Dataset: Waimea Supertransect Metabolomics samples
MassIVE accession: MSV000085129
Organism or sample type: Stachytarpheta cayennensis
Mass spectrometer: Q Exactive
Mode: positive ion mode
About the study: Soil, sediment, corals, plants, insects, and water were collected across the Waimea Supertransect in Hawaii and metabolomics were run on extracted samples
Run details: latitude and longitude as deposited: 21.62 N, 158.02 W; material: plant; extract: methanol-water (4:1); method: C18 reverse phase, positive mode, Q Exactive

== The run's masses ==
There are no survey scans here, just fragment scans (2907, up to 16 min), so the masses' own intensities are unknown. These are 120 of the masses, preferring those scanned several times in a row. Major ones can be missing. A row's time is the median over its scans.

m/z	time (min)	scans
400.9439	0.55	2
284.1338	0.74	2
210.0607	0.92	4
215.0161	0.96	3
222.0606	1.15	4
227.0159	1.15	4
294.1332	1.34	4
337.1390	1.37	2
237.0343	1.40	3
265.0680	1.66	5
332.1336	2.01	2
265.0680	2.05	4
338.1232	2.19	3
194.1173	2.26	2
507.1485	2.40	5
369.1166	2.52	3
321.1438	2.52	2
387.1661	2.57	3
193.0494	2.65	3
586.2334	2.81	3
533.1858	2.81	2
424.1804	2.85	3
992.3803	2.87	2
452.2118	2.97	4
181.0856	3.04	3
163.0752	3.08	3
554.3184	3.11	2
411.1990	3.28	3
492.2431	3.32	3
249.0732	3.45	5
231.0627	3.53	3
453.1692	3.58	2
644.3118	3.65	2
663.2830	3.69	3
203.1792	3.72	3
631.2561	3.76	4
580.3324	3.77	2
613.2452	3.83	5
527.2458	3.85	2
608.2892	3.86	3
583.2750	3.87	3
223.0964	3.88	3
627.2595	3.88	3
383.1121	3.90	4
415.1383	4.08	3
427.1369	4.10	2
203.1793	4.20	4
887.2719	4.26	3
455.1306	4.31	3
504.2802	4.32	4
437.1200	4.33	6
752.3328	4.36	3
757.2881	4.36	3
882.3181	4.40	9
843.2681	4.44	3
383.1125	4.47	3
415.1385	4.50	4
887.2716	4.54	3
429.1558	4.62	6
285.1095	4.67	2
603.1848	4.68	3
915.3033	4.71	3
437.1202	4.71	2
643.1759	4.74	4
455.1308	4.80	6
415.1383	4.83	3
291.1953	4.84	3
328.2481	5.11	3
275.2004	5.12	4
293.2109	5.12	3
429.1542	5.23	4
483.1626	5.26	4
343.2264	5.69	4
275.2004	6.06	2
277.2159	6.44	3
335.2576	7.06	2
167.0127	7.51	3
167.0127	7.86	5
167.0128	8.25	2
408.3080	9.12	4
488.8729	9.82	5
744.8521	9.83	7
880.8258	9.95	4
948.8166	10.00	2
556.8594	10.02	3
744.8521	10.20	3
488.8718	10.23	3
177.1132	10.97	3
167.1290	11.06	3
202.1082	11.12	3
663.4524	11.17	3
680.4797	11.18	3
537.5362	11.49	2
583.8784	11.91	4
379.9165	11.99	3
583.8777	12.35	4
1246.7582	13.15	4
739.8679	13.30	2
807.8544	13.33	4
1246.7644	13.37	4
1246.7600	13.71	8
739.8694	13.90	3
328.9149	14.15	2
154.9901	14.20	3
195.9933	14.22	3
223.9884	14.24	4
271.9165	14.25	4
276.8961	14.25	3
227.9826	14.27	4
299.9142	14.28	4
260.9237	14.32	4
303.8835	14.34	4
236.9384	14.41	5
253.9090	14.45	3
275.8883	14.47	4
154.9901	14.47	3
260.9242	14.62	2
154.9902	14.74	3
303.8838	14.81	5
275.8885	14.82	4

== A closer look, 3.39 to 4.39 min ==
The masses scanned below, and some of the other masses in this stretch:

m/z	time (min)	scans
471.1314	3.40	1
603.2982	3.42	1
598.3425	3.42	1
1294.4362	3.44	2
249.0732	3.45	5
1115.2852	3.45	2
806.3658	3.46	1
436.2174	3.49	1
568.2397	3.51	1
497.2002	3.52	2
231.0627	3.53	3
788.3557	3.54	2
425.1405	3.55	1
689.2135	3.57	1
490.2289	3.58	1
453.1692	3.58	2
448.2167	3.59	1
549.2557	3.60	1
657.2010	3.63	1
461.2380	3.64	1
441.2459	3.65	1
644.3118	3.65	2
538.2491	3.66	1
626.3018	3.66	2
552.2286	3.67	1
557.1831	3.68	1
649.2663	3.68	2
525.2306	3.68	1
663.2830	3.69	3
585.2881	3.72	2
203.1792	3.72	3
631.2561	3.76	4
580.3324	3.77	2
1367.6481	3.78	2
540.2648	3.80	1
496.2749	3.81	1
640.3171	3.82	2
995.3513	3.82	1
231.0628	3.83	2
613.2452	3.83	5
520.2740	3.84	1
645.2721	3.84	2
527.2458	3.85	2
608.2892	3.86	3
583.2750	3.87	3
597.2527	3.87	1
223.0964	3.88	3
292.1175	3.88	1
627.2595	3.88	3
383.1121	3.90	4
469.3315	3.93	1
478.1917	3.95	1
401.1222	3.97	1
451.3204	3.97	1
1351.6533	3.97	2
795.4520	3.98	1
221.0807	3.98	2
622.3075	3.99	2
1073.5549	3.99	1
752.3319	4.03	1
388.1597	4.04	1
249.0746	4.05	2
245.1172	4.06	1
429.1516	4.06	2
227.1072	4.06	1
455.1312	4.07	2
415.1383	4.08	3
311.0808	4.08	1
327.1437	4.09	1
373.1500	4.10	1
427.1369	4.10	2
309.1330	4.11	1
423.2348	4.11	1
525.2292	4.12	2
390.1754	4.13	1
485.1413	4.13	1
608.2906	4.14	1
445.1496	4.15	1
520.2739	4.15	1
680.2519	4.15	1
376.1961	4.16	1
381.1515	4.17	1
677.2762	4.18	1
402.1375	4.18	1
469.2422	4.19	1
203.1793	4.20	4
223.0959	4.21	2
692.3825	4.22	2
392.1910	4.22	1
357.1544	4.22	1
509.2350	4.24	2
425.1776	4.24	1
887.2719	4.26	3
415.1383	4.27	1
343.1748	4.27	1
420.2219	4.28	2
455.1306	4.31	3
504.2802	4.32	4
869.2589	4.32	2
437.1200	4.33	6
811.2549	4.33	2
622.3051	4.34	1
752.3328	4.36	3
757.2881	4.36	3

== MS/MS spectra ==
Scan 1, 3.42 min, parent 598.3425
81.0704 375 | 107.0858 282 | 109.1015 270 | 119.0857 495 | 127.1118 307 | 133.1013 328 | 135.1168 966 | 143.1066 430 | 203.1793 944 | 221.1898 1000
Ion C27H52NO13+, likely [M+NH4]+ of C27H48O13; structure open.
Peaks:
- 81.0704 C6H9+
- 107.0858 C8H11+
- 109.1015 C8H13+
- 119.0857 C9H11+
- 127.1118 C8H15O+
- 133.1013 C10H13+
- 135.1168 C10H15+
- 143.1066 C8H15O2+
- 203.1793 C15H23+
- 221.1898 C15H25O+

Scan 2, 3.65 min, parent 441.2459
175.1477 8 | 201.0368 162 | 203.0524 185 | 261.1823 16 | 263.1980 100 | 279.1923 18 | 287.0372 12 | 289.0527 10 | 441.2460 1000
Ion C21H38NaO8+, likely [M+Na]+ of C21H38O8; structure open.
Peaks:
- 175.1477 C13H19+
- 201.0368 C6H10NaO6+
- 203.0524 C6H12NaO6+
- 261.1823 C15H26NaO2+ (loss of C6H12O6)
- 263.1980 C15H28NaO2+ (loss of C6H10O6)
- 441.2460 precursor

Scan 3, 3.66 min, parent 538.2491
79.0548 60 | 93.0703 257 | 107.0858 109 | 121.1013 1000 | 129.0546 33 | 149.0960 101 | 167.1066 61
Ion C23H40NO13+, likely [M+NH4]+ of C23H36O13; structure open.
Peaks:
- 79.0548 C6H7+
- 93.0703 C7H9+
- 107.0858 C8H11+
- 121.1013 C9H13+
- 149.0960 C10H13O+
- 167.1066 C10H15O2+

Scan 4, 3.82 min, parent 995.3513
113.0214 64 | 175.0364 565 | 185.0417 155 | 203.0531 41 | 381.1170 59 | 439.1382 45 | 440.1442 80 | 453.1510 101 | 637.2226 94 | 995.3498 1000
Ion C48H60NaO21+, likely [M+Na]+ of C48H60O21; structure open. Class: Lignan glycosides.
Chance of each structure for C48H60O21 [M+Na]+:
- COc1cc(C(O)C(CO)Oc2c(OC)cc(C3OCC4C(c5cc(OC)c(OC(COC6OC(CO)C(O)C(O)C6O)C(O)c6ccc(O)c(OC)c6)c(OC)c5)OCC34)cc2OC)ccc1O (in silico) (0.09)
- COc1cc(C(O)C(CO)Oc2c(OC)cc(C3OCC4C(c5cc(OC)c(OC(CO)C(OC6OC(CO)C(O)C(O)C6O)c6ccc(O)c(OC)c6)c(OC)c5)OCC34)cc2OC)ccc1O (in silico) (0.03)
- none of these (0.88)
Peaks:
- 113.0214 C3H6NaO3+
- 175.0364 C8H8NaO3+
- 185.0417 C6H10NaO5+
- 203.0531 C6H12NaO6+
- 381.1170 C16H22NaO9+
- 440.1442 C22H25NaO8+•
- 453.1510 C32H21O3+
- 995.3498 precursor

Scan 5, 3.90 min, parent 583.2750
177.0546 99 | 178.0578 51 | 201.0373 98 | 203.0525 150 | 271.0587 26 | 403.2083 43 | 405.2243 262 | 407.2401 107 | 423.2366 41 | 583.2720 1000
No annotation.

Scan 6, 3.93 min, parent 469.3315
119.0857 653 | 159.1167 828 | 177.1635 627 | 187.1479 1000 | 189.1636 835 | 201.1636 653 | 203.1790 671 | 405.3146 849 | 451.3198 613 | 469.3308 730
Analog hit: Asiatic Acid | CC1CCC2(C(=O)O)CCC3(C)C(=CCC4C5(C)CC(O)C(O)C(C)(CO)C5CCC43C)C2C1C | [M+H-H2O]+ | delta -2.0157 | -H2. 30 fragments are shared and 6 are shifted. That gives C30H45O4+. The link is tentative.
Peaks:
- 119.0857 C9H11+
- 159.1167 C12H15+
- 177.1635 C13H21+
- 187.1479 C14H19+
- 189.1636 C14H21+
- 201.1636 C15H21+
- 203.1790 C15H23+
- 405.3146 C29H41O+ (loss of CH2O2 + H2O)
- 469.3308 precursor

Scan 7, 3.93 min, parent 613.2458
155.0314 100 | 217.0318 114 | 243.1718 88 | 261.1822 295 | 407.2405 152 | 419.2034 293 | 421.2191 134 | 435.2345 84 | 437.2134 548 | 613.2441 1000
Formula candidates: C28H46NaO9S2+ 0.19.

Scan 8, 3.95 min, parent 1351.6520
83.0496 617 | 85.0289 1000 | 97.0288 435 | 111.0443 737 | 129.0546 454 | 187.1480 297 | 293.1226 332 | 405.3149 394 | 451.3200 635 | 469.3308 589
The ion is C64H103O30+. Class: Prenol lipids.
Peaks:
- 83.0496 C5H7O+
- 85.0289 C4H5O2+
- 97.0288 C5H5O2+
- 111.0443 C6H7O2+
- 129.0546 C6H9O3+
- 187.1480 C14H19+
- 293.1226 C12H21O8+
- 405.3149 C29H41O+
- 451.3200 C30H43O3+
- 469.3308 C30H45O4+

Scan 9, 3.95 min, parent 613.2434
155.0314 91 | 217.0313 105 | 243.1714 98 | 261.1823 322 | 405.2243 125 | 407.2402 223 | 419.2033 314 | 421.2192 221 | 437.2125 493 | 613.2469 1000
Ion C27H42NaO14+, likely [M+Na]+ of C27H42O14; structure open.
Peaks:
- 155.0314 C5H8NaO4+
- 217.0313 C6H10NaO7+
- 243.1714 C15H24NaO+
- 261.1823 C15H26NaO2+
- 405.2243 C21H34NaO6+
- 407.2402 C21H36NaO6+
- 419.2033 C21H32NaO7+ (loss of C6H10O7)
- 421.2192 C21H34NaO7+ (loss of C6H8O7)
- 613.2469 precursor

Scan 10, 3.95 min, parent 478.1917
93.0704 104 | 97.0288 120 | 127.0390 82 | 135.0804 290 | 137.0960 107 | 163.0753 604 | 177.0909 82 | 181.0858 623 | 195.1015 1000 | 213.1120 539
Ion C20H32NO12+, likely [M+NH4]+ of C20H28O12; structure open. Class: Prenol lipids.
Chance of each structure for C20H28O12 [M+NH4]+:
- COC(=O)C1=COC(OC2OC(COC(=O)CC(=O)O)C(O)C(O)C2O)C2C(C)CCC12 (in silico) (0.22)
- none of these (0.78)
Peaks:
- 93.0704 C7H9+
- 97.0288 C5H5O2+
- 127.0390 C6H7O3+
- 135.0804 C9H11O+
- 137.0960 C9H13O+
- 163.0753 C10H11O2+
- 177.0909 C11H13O2+
- 181.0858 C10H13O3+
- 195.1015 C11H15O3+
- 213.1120 C11H17O4+

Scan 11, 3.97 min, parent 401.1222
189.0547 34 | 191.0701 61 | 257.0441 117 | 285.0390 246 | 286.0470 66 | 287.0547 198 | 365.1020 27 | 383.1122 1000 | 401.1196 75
Ion C21H21O8+, likely [M+H]+ of C21H20O8; structure open.
Peaks:
- 191.0701 C11H11O3+
- 257.0441 C14H9O5+ (loss of C7H12O3)
- 285.0390 C15H9O6+ (loss of C6H12O2)
- 287.0547 C15H11O6+ (loss of C6H10O2)
- 383.1122 C21H19O7+ (loss of H2O)
- 401.1196 precursor

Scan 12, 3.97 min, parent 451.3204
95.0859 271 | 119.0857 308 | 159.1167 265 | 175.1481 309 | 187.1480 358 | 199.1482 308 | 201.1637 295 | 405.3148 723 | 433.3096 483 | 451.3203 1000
Dysolenticin B, C30H42O3, [M+H]+, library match (level 2). SMILES CC(C)=CC1C=C(C2CCC3(C)C4=CCC5C(C)(C)C(=O)CCC5(C)C4CCC23C)C(=O)O1. Class: Lipids and lipid-like molecules > Prenol lipids.
Peaks:
- 119.0857 C9H11+
- 159.1167 C12H15+
- 175.1481 C13H19+
- 187.1480 C14H19+
- 199.1482 C15H19+
- 201.1637 C15H21+
- 405.3148 C29H41O+ (loss of CH2O2)
- 433.3096 C30H41O2+ (loss of H2O)
- 451.3203 precursor

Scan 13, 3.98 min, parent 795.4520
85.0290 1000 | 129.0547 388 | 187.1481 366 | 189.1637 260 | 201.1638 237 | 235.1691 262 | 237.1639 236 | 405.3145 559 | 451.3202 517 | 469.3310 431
Ion C42H67O14+, likely [M+H]+ of C42H66O14; structure open.
Peaks:
- 85.0290 C4H5O2+
- 129.0547 C6H9O3+
- 187.1481 C14H19+
- 189.1637 C14H21+
- 201.1638 C15H21+
- 235.1691 C15H23O2+
- 237.1639 C18H21+
- 405.3145 C29H41O+
- 451.3202 C30H43O3+
- 469.3310 C30H45O4+

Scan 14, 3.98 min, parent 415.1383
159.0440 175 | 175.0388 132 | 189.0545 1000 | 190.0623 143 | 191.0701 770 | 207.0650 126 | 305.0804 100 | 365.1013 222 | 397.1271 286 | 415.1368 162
The ion is C22H23O8+.
Peaks:
- 159.0440 C10H7O2+
- 175.0388 C10H7O3+
- 189.0545 C11H9O3+
- 190.0623 C11H10O3+•
- 191.0701 C11H11O3+
- 207.0650 C11H11O4+
- 305.0804 C19H13O4+
- 365.1013 C21H17O6+
- 415.1368 precursor

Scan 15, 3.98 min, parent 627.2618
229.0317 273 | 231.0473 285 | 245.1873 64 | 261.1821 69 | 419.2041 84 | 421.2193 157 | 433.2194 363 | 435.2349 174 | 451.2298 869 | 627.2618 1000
Ion formula probably C28H44NaO14+. This ion alone may not settle the call.
Peaks:
- 229.0317 C7H10NaO7+
- 231.0473 C7H12NaO7+
- 245.1873 C15H26NaO+
- 261.1821 C15H26NaO2+
- 419.2041 C21H32NaO7+
- 421.2193 C21H34NaO7+
- 433.2194 C22H34NaO7+ (loss of C6H10O7)
- 435.2349 C22H36NaO7+ (loss of C6H8O7)
- 451.2298 C22H36NaO8+ (loss of C6H8O6)
- 627.2618 precursor

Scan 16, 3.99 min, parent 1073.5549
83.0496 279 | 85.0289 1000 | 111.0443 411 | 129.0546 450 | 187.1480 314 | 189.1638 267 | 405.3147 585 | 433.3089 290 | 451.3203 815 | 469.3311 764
The ion is C53H85O22+.
Peaks:
- 83.0496 C5H7O+
- 85.0289 C4H5O2+
- 111.0443 C6H7O2+
- 129.0546 C6H9O3+
- 187.1480 C14H19+
- 189.1638 C14H21+
- 405.3147 C29H41O+
- 451.3203 C30H43O3+
- 469.3311 C30H45O4+

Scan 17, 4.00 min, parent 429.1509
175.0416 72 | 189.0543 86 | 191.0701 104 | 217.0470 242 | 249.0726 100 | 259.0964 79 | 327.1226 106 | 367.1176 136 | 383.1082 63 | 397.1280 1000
Ion formula probably C21H26NaO8+. This ion alone may not settle the call.
Peaks:
- 189.0543 C11H9O3+
- 191.0701 C11H11O3+
- 217.0470 C10H10NaO4+
- 259.0964 C15H15O4+ (loss of C6H11NaO4)
- 327.1226 C19H19O5+
- 397.1280 C20H22NaO7+ (loss of CH4O)

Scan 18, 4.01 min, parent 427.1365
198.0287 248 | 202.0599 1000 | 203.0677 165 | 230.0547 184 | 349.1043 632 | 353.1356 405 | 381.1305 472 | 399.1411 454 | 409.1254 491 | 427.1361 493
Reads as calcium adduct ion (CaC15H28N2O8Na+).

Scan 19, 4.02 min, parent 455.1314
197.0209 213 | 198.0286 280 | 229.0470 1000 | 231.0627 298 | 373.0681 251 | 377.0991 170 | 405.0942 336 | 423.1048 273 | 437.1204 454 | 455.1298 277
Ion formula probably C22H24NaO9+.
Peaks:
- 197.0209 C10H6NaO3+
- 198.0286 C10H7NaO3+•
- 229.0470 C11H10NaO4+
- 231.0627 C11H12NaO4+
- 377.0991 C20H18NaO6+ (loss of C2H6O3)
- 423.1048 C21H20NaO8+ (loss of CH4O)
- 437.1204 C22H22NaO8+ (loss of H2O)
- 455.1298 precursor

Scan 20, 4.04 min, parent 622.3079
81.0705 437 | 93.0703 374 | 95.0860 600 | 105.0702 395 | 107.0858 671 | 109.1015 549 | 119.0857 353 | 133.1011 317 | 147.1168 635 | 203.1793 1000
Ion formula probably C28H48NO14+.
Peaks:
- 81.0705 C6H9+
- 93.0703 C7H9+
- 95.0860 C7H11+
- 105.0702 C8H9+
- 107.0858 C8H11+
- 109.1015 C8H13+
- 119.0857 C9H11+
- 133.1011 C10H13+
- 147.1168 C11H15+
- 203.1793 C15H23+

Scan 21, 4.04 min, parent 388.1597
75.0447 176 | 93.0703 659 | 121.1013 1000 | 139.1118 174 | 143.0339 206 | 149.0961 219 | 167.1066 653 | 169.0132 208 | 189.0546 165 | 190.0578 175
Ion C17H26NO9+, likely [M+NH4]+ of C17H22O9; structure open.
Peaks:
- 75.0447 C3H7O2+
- 93.0703 C7H9+
- 121.1013 C9H13+
- 139.1118 C9H15O+
- 143.0339 C6H7O4+
- 149.0961 C10H13O+
- 167.1066 C10H15O2+
- 169.0132 C7H5O5+
- 189.0546 C11H9O3+

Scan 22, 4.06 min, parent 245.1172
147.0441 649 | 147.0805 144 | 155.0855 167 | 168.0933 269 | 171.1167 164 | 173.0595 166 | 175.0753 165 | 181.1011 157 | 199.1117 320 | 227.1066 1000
The ion is C15H17O3+.
Peaks:
- 147.0441 C9H7O2+ (loss of C6H10O)
- 147.0805 C10H11O+ (loss of C5H6O2)
- 155.0855 C12H11+ (loss of C3H6O3)
- 168.0933 C13H12+•
- 171.1167 C13H15+ (loss of C2H2O3)
- 173.0595 C11H9O2+ (loss of C4H8O)
- 175.0753 C11H11O2+ (loss of C4H6O)
- 181.1011 C14H13+ (loss of CH2O2 + H2O)
- 199.1117 C14H15O+ (loss of CH2O2)
- 227.1066 C15H15O2+ (loss of H2O)

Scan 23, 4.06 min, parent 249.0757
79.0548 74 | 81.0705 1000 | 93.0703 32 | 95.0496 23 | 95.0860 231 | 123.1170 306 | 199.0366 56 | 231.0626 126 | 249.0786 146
Ion formula probably C13H13O5+. Possibly formed in the source.
Peaks:
- 79.0548 C6H7+ (loss of C7H6O5)
- 81.0705 C6H9+ (loss of C7H4O5)
- 249.0786 precursor

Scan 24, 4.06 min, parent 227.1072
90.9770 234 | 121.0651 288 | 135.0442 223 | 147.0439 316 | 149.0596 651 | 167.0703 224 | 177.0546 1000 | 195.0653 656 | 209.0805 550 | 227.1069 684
Ion formula probably C15H15O2+. Possibly formed in the source. Much of the strong signal is not assigned to this ion.

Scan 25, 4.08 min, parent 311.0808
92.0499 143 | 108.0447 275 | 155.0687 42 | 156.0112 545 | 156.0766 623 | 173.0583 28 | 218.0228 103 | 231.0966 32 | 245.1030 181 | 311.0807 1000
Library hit: Sulfadimethoxine; C12H14N4O4S; [M+H]+; COc1cc(NS(=O)(=O)c2ccc(N)cc2)nc(OC)n1. No standard was run, so an isomer is possible. Class: Benzene and substituted derivatives.
Peaks:
- 92.0499 C6H6N+
- 108.0447 C6H6NO+
- 156.0112 C6H6NO2S+ (loss of C6H9N3O2)
- 156.0766 C6H10N3O2+ (loss of C6H5NO2S)
- 218.0228 C6H8N3O4S+ (loss of C6H7N)
- 245.1030 C12H13N4O2+ (loss of H2O2S)
- 311.0807 precursor

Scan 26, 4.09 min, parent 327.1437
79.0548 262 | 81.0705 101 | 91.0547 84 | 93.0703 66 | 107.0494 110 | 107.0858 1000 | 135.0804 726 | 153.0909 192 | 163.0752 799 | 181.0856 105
The ion is C16H23O7+.
Peaks:
- 79.0548 C6H7+
- 81.0705 C6H9+
- 91.0547 C7H7+
- 93.0703 C7H9+
- 107.0494 C7H7O+
- 107.0858 C8H11+
- 135.0804 C9H11O+ (loss of C7H12O6)
- 153.0909 C9H13O2+ (loss of C7H10O5)
- 163.0752 C10H11O2+ (loss of C6H12O5)
- 181.0856 C10H13O3+ (loss of C6H10O4)

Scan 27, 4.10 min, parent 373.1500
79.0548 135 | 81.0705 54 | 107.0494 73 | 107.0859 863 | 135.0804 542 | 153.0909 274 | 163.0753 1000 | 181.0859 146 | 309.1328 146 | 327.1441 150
Ion C17H25O9+, likely [M+H]+ of C17H24O9; structure open.
Peaks:
- 79.0548 C6H7+
- 81.0705 C6H9+
- 107.0494 C7H7O+
- 107.0859 C8H11+
- 135.0804 C9H11O+
- 153.0909 C9H13O2+
- 163.0753 C10H11O2+
- 181.0859 C10H13O3+ (loss of C7H12O6)
- 309.1328 C16H21O6+ (loss of CH2O2 + H2O)
- 327.1441 C16H23O7+ (loss of CH2O2)

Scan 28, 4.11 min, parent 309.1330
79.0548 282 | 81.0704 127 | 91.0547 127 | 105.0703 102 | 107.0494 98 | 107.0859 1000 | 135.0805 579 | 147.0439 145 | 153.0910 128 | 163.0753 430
The ion is C16H21O6+.
Peaks:
- 79.0548 C6H7+
- 81.0704 C6H9+
- 91.0547 C7H7+
- 105.0703 C8H9+
- 107.0494 C7H7O+
- 107.0859 C8H11+
- 135.0805 C9H11O+ (loss of C7H10O5)
- 147.0439 C9H7O2+ (loss of C7H14O4)
- 153.0910 C9H13O2+ (loss of C7H8O4)
- 163.0753 C10H11O2+ (loss of C6H10O4)

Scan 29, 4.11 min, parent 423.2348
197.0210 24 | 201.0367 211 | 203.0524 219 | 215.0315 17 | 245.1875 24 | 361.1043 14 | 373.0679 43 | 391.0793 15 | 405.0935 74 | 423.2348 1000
Ion C21H36NaO7+, likely [M+Na]+ of C21H36O7; structure open.
Peaks:
- 201.0367 C6H10NaO6+
- 203.0524 C6H12NaO6+
- 245.1875 C15H26NaO+ (loss of C6H10O6)
- 423.2348 precursor

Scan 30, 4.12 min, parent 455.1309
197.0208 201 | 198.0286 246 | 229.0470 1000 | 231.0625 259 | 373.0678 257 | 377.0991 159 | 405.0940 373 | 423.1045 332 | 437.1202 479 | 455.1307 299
Ion formula probably C22H24NaO9+.
Peaks:
- 197.0208 C10H6NaO3+
- 198.0286 C10H7NaO3+•
- 229.0470 C11H10NaO4+
- 231.0625 C11H12NaO4+
- 377.0991 C20H18NaO6+ (loss of C2H6O3)
- 423.1045 C21H20NaO8+ (loss of CH4O)
- 437.1202 C22H22NaO8+ (loss of H2O)
- 455.1307 precursor

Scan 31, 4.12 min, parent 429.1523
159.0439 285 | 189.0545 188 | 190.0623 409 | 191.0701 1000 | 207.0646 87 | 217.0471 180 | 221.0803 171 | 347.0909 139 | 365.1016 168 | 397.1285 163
Ion C23H25O8+, likely [M+H]+ of C23H24O8; structure open.
Chance of each structure for C23H24O8 [M+H]+:
- COC(=O)C=Cc1ccc(OCOc2ccc(C=CC(=O)OC)cc2OC)c(OC)c1 (0.18)
- COC(=O)C=Cc1cc(OC)c2c(c1)C(C(=O)OC)C(c1ccc(OC)c(OC)c1)O2 (0.07)
- none of these (0.75)
Peaks:
- 159.0439 C10H7O2+
- 189.0545 C11H9O3+
- 190.0623 C11H10O3+•
- 191.0701 C11H11O3+
- 221.0803 C12H13O4+
- 347.0909 C21H15O5+
- 365.1016 C21H17O6+
- 397.1285 C22H21O7+ (loss of CH4O)

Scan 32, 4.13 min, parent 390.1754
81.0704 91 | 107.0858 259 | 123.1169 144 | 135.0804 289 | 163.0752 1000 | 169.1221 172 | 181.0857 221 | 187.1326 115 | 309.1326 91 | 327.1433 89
Elutes with scan 27, and together they fit one molecule, C17H24O9, as [M+H]+ there and [M+NH4]+ here. The ion is then C17H28NO9+.
Peaks:
- 81.0704 C6H9+
- 107.0858 C8H11+
- 123.1169 C9H15+
- 135.0804 C9H11O+
- 163.0752 C10H11O2+
- 169.1221 C10H17O2+
- 181.0857 C10H13O3+
- 187.1326 C10H19O3+
- 327.1433 C16H23O7+ (loss of CH5NO2)

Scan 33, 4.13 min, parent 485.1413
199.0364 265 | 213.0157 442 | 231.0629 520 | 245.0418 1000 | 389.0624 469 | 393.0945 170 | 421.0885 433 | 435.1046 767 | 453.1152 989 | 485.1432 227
Ion C23H26NaO10+, likely [M+Na]+ of C23H26O10; structure open.
Peaks:
- 199.0364 C10H8NaO3+
- 213.0157 C10H6NaO4+
- 231.0629 C11H12NaO4+
- 245.0418 C11H10NaO5+
- 393.0945 C20H18NaO7+ (loss of C3H8O3)
- 453.1152 C22H22NaO9+ (loss of CH4O)
- 485.1432 precursor

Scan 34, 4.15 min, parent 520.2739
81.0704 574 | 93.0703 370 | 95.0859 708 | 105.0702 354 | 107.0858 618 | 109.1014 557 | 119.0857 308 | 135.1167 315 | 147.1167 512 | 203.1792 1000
Ion C24H42NO11+, likely [M+NH4]+ of C24H38O11; structure open. Class: Prenol lipids.
Peaks:
- 81.0704 C6H9+
- 93.0703 C7H9+
- 95.0859 C7H11+
- 105.0702 C8H9+
- 107.0858 C8H11+
- 109.1014 C8H13+
- 119.0857 C9H11+
- 135.1167 C10H15+
- 147.1167 C11H15+
- 203.1792 C15H23+

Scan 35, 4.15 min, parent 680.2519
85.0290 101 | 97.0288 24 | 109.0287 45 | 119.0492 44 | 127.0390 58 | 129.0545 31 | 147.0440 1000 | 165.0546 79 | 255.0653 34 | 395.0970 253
Ion C32H42NO15+, likely [M+NH4]+ of C32H38O15; structure open. Class: Cinnamic acids and derivatives.
Peaks:
- 85.0290 C4H5O2+
- 109.0287 C6H5O2+
- 119.0492 C8H7O+
- 127.0390 C6H7O3+
- 147.0440 C9H7O2+
- 165.0546 C9H9O3+
- 395.0970 C18H19O10+

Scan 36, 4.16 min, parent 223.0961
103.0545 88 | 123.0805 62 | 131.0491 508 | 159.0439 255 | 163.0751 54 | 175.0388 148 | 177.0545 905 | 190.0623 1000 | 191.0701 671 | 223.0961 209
The ion is C12H15O4+.
Peaks:
- 103.0545 C8H7+ (loss of C4H8O4)
- 123.0805 C8H11O+ (loss of C4H4O3)
- 131.0491 C9H7O+ (loss of C3H8O3)
- 159.0439 C10H7O2+
- 163.0751 C10H11O2+ (loss of C2H4O2)
- 175.0388 C10H7O3+
- 177.0545 C10H9O3+ (loss of C2H6O)
- 190.0623 C11H10O3+•
- 191.0701 C11H11O3+ (loss of CH4O)
- 223.0961 precursor

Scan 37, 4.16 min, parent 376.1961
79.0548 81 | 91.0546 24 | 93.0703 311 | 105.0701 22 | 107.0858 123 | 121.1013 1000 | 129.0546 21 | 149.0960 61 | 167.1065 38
Ion C17H30NO8+, likely [M+NH4]+ of C17H26O8; structure open.
Peaks:
- 79.0548 C6H7+
- 93.0703 C7H9+
- 107.0858 C8H11+
- 121.1013 C9H13+
- 149.0960 C10H13O+

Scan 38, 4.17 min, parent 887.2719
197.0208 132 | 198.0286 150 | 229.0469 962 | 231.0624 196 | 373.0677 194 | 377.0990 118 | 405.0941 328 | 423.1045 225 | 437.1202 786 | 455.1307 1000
Ion formula probably C44H48NaO18+.
Peaks:
- 197.0208 C10H6NaO3+
- 198.0286 C10H7NaO3+•
- 229.0469 C11H10NaO4+
- 231.0624 C11H12NaO4+
- 373.0677 C20H14NaO6+
- 377.0990 C20H18NaO6+
- 405.0941 C21H18NaO7+
- 423.1045 C21H20NaO8+
- 437.1202 C22H22NaO8+
- 455.1307 C22H24NaO9+

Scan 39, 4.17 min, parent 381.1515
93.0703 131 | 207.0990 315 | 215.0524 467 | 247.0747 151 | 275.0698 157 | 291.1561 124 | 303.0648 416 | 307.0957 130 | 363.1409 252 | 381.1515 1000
Comes out with scan 37, and the two masses fit one molecule, C17H26O8, as [M+NH4]+ there and [M+Na]+ here. So this ion is probably C17H26NaO8+.
Peaks:
- 93.0703 C7H9+
- 207.0990 C10H16NaO3+ (loss of C7H10O5)
- 215.0524 C7H12NaO6+ (loss of C10H14O2)
- 363.1409 C17H24NaO7+ (loss of H2O)
- 381.1515 precursor

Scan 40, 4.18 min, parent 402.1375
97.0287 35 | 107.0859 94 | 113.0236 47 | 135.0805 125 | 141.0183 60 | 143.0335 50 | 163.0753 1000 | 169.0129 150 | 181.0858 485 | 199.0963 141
Ion C17H24NO10+, likely [M+NH4]+ of C17H20O10; structure open.
Peaks:
- 107.0859 C8H11+
- 113.0236 C5H5O3+
- 135.0805 C9H11O+
- 141.0183 C6H5O4+
- 143.0335 C6H7O4+
- 163.0753 C10H11O2+
- 169.0129 C7H5O5+
- 181.0858 C10H13O3+
- 199.0963 C10H15O4+

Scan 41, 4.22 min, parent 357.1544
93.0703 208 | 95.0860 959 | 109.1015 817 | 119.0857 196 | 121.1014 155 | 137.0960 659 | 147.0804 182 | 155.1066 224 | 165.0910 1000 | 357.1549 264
Ion formula probably C17H25O8+. This ion alone may not settle the call.
Peaks:
- 93.0703 C7H9+
- 95.0860 C7H11+
- 109.1015 C8H13+
- 119.0857 C9H11+
- 121.1014 C9H13+
- 137.0960 C9H13O+
- 147.0804 C10H11O+
- 155.1066 C9H15O2+
- 165.0910 C10H13O2+ (loss of C7H12O6)
- 357.1549 precursor

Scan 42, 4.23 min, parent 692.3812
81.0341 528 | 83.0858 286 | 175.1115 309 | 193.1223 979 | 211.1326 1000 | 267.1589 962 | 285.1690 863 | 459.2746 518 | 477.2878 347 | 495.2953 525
Likely the lipid MGDG 24:4;O4 (C33H54O14, [M+NH4]+).
Peaks:
- 81.0341 C5H5O+
- 83.0858 C6H11+
- 175.1115 C12H15O+
- 193.1223 C12H17O2+
- 211.1326 C12H19O3+
- 267.1589 C15H23O4+
- 495.2953 C27H43O8+ (loss of C6H15NO6)

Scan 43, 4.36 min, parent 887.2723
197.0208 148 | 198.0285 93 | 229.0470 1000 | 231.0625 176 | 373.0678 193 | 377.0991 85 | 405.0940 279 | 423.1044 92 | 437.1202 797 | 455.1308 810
Ion formula probably C44H48NaO18+.
Peaks:
- 197.0208 C10H6NaO3+
- 229.0470 C11H10NaO4+
- 231.0625 C11H12NaO4+
- 373.0678 C20H14NaO6+
- 377.0991 C20H18NaO6+
- 405.0940 C21H18NaO7+
- 423.1044 C21H20NaO8+
- 437.1202 C22H22NaO8+
- 455.1308 C22H24NaO9+

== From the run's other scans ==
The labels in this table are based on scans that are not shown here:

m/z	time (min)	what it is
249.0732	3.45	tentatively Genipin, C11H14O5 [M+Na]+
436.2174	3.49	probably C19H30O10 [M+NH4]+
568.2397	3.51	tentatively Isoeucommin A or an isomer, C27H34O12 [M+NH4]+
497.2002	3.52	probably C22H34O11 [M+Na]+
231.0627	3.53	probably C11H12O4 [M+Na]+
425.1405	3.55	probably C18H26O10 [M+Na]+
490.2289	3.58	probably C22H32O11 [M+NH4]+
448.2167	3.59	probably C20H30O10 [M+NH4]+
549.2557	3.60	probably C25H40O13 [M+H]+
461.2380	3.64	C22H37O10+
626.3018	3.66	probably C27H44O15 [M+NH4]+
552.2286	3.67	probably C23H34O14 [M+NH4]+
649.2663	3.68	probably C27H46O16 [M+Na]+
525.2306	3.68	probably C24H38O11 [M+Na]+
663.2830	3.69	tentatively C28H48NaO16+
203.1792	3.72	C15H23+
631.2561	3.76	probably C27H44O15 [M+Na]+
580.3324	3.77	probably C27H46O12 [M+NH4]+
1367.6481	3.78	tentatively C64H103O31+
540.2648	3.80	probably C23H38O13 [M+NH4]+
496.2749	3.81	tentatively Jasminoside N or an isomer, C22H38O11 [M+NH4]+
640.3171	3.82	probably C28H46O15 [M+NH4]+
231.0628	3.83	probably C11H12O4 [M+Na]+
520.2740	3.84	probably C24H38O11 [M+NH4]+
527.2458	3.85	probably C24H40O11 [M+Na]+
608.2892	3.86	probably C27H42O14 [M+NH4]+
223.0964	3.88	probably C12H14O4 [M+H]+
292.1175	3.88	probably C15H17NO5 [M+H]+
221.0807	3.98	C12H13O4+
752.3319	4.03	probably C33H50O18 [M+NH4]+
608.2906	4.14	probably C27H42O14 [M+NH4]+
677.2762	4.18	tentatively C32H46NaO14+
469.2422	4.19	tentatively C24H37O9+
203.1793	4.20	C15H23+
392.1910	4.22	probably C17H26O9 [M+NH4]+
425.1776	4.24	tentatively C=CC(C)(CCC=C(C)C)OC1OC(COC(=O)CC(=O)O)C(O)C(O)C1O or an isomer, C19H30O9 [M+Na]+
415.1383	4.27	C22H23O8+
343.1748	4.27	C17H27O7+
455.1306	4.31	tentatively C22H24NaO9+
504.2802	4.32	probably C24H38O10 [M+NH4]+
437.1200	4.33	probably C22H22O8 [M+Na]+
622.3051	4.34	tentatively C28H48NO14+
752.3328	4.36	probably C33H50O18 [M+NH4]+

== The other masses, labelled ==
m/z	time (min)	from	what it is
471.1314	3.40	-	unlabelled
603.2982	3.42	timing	probably [M+Na]+ of the molecule that gives 598.3425 (C27H48O13)
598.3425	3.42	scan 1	probably C27H48O13 [M+NH4]+
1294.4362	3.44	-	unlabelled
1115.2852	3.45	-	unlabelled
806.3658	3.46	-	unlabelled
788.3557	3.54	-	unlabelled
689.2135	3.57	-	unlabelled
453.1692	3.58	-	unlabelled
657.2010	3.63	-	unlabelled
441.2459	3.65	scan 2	probably C21H38O8 [M+Na]+
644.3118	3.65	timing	probably [M+NH4]+ of the molecule that gives 649.2663 (C27H46O16)
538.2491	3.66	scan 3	probably C23H36O13 [M+NH4]+
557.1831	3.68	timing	probably [M+Na]+ of the molecule that gives 552.2286 (C23H34O14)
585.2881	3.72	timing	probably [M+Na]+ of the molecule that gives 580.3324 (C27H46O12)
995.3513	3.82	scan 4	probably C48H60O21 [M+Na]+
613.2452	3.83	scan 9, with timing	probably [M+Na]+ of the molecule that gives 608.2892 (C27H42O14)
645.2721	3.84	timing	probably [M+Na]+ of the molecule that gives 640.3171 (C28H46O15)
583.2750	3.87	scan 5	unlabelled
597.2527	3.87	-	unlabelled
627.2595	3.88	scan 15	tentatively C28H44NaO14+
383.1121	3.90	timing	probably [M+H-H2O]+ of the molecule that gives 401.1222 (C21H20O8)
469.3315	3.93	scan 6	C30H45O4+
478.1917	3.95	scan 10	probably C20H28O12 [M+NH4]+
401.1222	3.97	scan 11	probably C21H20O8 [M+H]+
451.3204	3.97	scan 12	putatively Dysolenticin B, C30H42O3 [M+H]+
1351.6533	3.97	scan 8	C64H103O30+
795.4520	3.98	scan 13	probably C42H66O14 [M+H]+
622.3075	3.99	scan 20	tentatively C28H48NO14+
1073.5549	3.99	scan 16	C53H85O22+
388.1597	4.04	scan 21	probably C17H22O9 [M+NH4]+
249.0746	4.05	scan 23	tentatively C13H13O5+
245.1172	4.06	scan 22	C15H17O3+
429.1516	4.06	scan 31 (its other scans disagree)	probably C23H24O8 [M+H]+
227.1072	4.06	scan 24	tentatively C15H15O2+ (the spectrum may be mixed)
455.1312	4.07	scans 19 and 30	tentatively C22H24NaO9+
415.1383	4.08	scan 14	C22H23O8+
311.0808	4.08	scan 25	putatively Sulfadimethoxine, C12H14N4O4S [M+H]+, often an added standard
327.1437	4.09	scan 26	C16H23O7+
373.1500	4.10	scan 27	probably C17H24O9 [M+H]+
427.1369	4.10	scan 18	probably a calcium adduct ion
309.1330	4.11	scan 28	C16H21O6+
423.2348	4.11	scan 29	probably C21H36O7 [M+Na]+
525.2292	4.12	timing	probably [M+Na]+ of the molecule that gives 520.2739 (C24H38O11)
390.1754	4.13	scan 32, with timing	probably [M+NH4]+ of the molecule that gives 373.1500 (C17H24O9)
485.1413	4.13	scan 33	probably C23H26O10 [M+Na]+
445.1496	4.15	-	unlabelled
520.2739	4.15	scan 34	probably C24H38O11 [M+NH4]+
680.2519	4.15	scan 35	probably C32H38O15 [M+NH4]+
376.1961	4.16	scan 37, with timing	probably [M+NH4]+ of the molecule that gives 381.1515 (C17H26O8)
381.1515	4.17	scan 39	probably C17H26O8 [M+Na]+
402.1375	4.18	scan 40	probably C17H20O10 [M+NH4]+
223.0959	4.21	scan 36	C12H15O4+
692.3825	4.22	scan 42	likely MGDG 24:4;O4, C33H54O14 [M+NH4]+
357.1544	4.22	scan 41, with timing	probably [M+H-H2O]+ of the molecule that gives 392.1910 (C17H26O9)
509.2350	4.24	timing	probably [M+Na]+ of the molecule that gives 504.2802 (C24H38O10)
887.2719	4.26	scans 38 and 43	tentatively C44H48NaO18+
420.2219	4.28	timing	probably [M+NH4]+ of the molecule that gives 425.1776 (C19H30O9)
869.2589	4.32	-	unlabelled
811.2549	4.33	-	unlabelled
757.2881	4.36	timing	probably [M+Na]+ of the molecule that gives 752.3328 (C33H50O18)

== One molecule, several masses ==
- At 3.42 min, 2 masses probably come from one molecule, C27H48O13: 598.3425 [M+NH4]+ and 603.2982 [M+Na]+.
- At 3.67 min, 2 masses probably come from one molecule, C23H34O14: 552.2286 [M+NH4]+ and 557.1831 [M+Na]+.
- At 3.68 min, 2 masses probably come from one molecule, C27H46O16: 649.2663 [M+Na]+ and 644.3118 [M+NH4]+.
- At 3.77 min, 2 masses probably come from one molecule, C27H46O12: 580.3324 [M+NH4]+ and 585.2881 [M+Na]+.
- At 3.82 min, 2 masses probably come from one molecule, C28H46O15: 640.3171 [M+NH4]+ and 645.2721 [M+Na]+.
- At 3.86 min, 2 masses probably come from one molecule, C27H42O14: 608.2892 [M+NH4]+ and 613.2452 [M+Na]+.
- At 3.97 min, 2 masses probably come from one molecule, C21H20O8: 401.1222 [M+H]+ and 383.1121 [M+H-H2O]+.
- At 4.10 min, 2 masses probably come from one molecule, C17H24O9: 373.1500 [M+H]+ and 390.1754 [M+NH4]+.
- At 4.15 min, 2 masses probably come from one molecule, C24H38O11: 520.2739 [M+NH4]+ and 525.2292 [M+Na]+.
- At 4.17 min, 2 masses probably come from one molecule, C17H26O8: 381.1515 [M+Na]+ and 376.1961 [M+NH4]+.
- At 4.22 min, 2 masses probably come from one molecule, C17H26O9: 392.1910 [M+NH4]+ and 357.1544 [M+H-H2O]+.
- At 4.24 min, 2 masses probably come from one molecule, tentatively C=CC(C)(CCC=C(C)C)OC1OC(COC(=O)CC(=O)O)C(O)C(O)C1O or an isomer (C19H30O9): 425.1776 [M+Na]+ and 420.2219 [M+NH4]+.
- At 4.32 min, 2 masses probably come from one molecule, C24H38O10: 504.2802 [M+NH4]+ and 509.2350 [M+Na]+.
- At 4.36 min, 2 masses probably come from one molecule, C33H50O18: 752.3328 [M+NH4]+ and 757.2881 [M+Na]+.